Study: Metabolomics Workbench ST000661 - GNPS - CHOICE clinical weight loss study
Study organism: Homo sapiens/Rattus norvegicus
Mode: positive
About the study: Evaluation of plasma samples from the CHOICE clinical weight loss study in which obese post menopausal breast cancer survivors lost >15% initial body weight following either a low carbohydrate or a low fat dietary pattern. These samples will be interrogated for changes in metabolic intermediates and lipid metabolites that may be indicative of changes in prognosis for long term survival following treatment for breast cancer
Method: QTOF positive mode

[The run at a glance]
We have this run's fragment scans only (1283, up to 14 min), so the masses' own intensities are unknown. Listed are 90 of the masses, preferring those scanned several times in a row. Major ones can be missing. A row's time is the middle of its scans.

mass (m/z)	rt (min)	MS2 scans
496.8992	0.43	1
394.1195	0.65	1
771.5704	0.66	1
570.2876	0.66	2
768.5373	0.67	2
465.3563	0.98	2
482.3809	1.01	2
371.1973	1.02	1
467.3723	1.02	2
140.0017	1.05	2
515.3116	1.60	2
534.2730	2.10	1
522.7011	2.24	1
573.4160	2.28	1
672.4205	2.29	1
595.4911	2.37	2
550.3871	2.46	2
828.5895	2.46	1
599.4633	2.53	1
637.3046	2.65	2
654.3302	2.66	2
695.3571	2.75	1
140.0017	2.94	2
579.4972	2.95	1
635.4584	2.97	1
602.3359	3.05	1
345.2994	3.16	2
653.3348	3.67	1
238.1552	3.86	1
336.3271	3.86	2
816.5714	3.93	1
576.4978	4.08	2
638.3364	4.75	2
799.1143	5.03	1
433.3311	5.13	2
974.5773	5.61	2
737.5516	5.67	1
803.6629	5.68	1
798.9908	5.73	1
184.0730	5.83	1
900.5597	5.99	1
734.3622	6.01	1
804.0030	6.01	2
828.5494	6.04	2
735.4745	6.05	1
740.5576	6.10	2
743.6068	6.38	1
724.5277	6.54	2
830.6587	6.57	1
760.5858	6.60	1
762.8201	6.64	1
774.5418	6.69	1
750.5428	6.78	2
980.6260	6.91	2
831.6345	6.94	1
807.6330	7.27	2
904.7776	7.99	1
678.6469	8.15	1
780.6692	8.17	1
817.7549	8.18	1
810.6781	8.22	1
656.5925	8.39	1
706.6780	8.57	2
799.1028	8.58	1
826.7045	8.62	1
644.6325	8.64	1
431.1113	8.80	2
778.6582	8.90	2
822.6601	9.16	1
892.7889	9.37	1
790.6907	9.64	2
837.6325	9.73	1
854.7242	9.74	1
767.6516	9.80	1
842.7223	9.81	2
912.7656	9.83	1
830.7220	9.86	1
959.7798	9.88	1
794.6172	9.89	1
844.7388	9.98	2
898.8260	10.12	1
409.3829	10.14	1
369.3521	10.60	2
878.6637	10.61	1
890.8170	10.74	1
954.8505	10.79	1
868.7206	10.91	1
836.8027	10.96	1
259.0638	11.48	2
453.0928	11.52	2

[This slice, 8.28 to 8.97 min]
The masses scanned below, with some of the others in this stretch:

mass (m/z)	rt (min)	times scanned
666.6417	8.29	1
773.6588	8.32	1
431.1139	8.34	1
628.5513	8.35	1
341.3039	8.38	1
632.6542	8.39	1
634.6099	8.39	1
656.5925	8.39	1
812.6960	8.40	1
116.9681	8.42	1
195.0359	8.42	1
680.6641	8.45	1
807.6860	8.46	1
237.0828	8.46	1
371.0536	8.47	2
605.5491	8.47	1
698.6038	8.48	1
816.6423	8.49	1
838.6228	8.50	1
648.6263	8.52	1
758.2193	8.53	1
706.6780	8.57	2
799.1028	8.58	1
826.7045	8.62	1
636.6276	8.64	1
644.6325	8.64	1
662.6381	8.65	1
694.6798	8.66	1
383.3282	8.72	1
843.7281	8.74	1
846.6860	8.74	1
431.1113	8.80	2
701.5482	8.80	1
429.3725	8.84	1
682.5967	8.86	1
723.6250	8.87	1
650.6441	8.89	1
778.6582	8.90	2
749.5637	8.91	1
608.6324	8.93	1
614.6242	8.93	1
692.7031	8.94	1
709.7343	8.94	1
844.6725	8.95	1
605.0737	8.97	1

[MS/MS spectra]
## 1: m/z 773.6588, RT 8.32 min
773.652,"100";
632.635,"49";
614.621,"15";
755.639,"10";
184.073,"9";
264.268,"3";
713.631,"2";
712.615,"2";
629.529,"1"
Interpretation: Composition C44H90N2O6P+; not identified further. Likely class: Organic phosphoric acids and derivatives.

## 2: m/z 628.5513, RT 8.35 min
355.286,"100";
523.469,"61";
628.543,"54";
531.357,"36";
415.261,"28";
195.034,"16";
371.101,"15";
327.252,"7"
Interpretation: Ion formula probably C37H74NO6+.

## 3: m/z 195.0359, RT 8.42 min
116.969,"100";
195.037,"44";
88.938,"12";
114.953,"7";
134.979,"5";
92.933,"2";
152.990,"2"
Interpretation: Likely inorganic or metal-containing ion.

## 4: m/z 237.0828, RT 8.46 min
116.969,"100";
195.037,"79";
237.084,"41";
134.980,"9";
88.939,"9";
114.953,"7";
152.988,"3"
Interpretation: Likely inorganic or metal-containing ion.

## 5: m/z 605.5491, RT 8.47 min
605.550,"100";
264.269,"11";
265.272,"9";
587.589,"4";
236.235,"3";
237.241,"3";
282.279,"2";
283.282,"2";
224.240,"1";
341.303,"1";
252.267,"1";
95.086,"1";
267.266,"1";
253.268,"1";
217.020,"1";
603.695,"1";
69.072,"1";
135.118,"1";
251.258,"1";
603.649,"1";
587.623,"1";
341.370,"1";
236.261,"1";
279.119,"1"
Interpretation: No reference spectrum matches. Formula: undetermined. By mass alone: 135.118 C10H15+, 95.086 C7H11+.

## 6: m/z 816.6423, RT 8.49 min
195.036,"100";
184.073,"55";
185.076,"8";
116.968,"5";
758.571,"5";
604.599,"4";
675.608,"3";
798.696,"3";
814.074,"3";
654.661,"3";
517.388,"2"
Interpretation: Level 3: PC 38:1 | C46H90NO8P | [M+H]+. Sum composition; the individual chains are not resolved.

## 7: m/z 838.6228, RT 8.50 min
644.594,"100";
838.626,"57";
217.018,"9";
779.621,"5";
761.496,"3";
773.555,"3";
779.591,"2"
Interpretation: Elutes with scan 6, and together they fit one molecule, C46H90NO8P, as [M+H]+ there and [M+Na]+ here. Tentatively the lipid PC 38:1 (C46H90NO8P, [M+Na]+). Another ion of the same compound would help confirm this.

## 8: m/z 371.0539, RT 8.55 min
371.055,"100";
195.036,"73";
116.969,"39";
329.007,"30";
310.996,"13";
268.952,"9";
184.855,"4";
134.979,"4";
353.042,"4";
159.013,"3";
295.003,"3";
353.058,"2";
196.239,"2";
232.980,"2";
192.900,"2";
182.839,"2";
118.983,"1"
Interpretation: Likely metal adduct ion.

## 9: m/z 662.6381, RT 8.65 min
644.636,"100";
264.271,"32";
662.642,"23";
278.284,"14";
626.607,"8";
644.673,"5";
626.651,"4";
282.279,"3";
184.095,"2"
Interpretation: Tentatively the lipid Cer 43:2;O2 (C43H83NO3, [M+H]+).

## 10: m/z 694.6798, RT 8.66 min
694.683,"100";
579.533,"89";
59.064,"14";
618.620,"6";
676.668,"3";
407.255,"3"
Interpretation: Likely inorganic or metal-containing ion.

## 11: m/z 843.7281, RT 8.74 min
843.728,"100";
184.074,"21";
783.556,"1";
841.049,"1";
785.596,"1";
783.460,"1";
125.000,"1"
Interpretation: [M+H]+ of SM 44:1;O2, C49H99N2O6P (rule-based lipid annotation). Only the total of carbons and double bonds is known.

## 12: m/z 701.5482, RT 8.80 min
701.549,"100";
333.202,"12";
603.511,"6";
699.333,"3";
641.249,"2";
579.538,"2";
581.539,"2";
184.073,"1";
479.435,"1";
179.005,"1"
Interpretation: Ion formula probably C45H74NaO4+. Likely class: Steroids and steroid derivatives. Another ion of the same compound would help confirm this.

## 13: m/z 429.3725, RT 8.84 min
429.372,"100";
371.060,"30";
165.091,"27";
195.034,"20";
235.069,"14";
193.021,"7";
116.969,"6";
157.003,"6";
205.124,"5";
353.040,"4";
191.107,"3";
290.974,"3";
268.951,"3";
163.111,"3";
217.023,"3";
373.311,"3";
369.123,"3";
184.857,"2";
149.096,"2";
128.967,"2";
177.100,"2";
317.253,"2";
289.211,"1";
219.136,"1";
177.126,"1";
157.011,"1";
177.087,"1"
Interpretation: Composition C29H49O2+; not identified further. A better scan would help confirm this.

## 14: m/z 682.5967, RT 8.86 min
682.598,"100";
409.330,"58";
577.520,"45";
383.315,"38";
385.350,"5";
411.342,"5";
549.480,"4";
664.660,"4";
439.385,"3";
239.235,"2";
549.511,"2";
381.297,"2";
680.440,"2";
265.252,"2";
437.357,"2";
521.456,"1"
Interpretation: C41H80NO6+; most likely C41H76O6 as [M+NH4]+. No structure assigned. Likely class: Glycerolipids.

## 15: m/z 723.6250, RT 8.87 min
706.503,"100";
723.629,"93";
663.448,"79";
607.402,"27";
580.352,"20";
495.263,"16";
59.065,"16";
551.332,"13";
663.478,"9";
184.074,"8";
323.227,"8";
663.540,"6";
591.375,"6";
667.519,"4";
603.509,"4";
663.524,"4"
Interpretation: Composition C43H83N2O6+; not identified further. Another ion of the same compound would help confirm this.

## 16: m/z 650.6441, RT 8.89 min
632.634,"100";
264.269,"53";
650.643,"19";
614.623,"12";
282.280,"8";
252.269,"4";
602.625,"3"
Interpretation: The fragments point to ceramide: Cer 18:1;O2/24:0, C42H83NO3, [M+H]+.

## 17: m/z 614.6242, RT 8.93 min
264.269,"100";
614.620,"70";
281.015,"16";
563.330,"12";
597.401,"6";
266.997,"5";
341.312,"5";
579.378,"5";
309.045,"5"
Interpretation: Elutes with scan 16, and the two masses fit one molecule, C42H83NO3, as [M+H]+ there and [M+H-2H2O]+ here. That would make the ion C42H80NO+.

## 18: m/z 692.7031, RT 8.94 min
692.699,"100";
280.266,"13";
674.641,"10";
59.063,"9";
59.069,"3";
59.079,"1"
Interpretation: Likely inorganic or metal-containing ion. A better scan would help confirm this.

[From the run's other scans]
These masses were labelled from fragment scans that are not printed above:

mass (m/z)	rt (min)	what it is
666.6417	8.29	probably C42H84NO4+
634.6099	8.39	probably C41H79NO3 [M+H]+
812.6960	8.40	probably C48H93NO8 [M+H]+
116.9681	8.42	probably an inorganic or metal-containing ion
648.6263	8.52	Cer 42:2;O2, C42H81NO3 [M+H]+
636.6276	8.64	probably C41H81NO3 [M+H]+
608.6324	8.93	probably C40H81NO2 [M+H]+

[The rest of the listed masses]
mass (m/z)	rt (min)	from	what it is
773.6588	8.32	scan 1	C44H90N2O6P+
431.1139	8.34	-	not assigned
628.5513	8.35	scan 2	tentatively C37H74NO6+
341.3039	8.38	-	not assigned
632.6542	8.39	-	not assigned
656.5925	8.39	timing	probably [M+Na]+ of the molecule that gives 634.6099 (C41H79NO3)
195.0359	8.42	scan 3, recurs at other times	probably an inorganic or metal-containing ion (perhaps background, or a peak's tail)
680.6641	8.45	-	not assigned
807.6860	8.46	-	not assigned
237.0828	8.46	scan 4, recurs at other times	probably an inorganic or metal-containing ion (perhaps background, or a peak's tail)
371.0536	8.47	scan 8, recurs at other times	probably a metal adduct ion (perhaps background, or a peak's tail)
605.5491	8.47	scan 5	not assigned
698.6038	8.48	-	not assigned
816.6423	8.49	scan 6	PC 38:1, C46H90NO8P [M+H]+
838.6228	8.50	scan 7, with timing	probably [M+Na]+ of the molecule that gives 816.6423 (PC 38:1)
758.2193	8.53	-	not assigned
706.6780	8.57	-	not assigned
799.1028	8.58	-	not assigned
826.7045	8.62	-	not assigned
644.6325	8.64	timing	probably [M+H-H2O]+ of the molecule that gives 662.6381 (tentatively Cer 43:2;O2)
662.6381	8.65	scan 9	tentatively Cer 43:2;O2, C43H83NO3 [M+H]+
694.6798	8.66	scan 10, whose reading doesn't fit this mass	not assigned
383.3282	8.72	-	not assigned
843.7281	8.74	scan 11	SM 44:1;O2, C49H99N2O6P [M+H]+
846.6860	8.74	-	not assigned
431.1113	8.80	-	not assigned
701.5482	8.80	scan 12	tentatively C45H74NaO4+
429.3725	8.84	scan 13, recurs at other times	probably C29H49O2+ (perhaps background, or a peak's tail)
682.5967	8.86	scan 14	probably C41H76O6 [M+NH4]+
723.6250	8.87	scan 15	probably C43H83N2O6+
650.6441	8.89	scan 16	Cer 18:1;O2/24:0, C42H83NO3 [M+H]+
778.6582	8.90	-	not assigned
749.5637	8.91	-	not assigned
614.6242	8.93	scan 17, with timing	probably [M+H-2H2O]+ of the molecule that gives 650.6441 (Cer 18:1;O2/24:0)
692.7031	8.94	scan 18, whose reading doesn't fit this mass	not assigned
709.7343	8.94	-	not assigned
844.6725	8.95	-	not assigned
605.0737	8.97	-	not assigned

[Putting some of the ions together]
- At 8.39 min, 2 masses probably come from one molecule, C41H79NO3: 634.6099 [M+H]+ and 656.5925 [M+Na]+.
- At 8.49 min, 2 masses probably come from one molecule, PC 38:1 (C46H90NO8P): 816.6423 [M+H]+ and 838.6228 [M+Na]+.
- At 8.65 min, 2 masses probably come from one molecule, tentatively Cer 43:2;O2 (C43H83NO3): 662.6381 [M+H]+ and 644.6325 [M+H-H2O]+.
- At 8.89 min, 2 masses probably come from one molecule, Cer 18:1;O2/24:0 (C42H83NO3): 650.6441 [M+H]+ and 614.6242 [M+H-2H2O]+.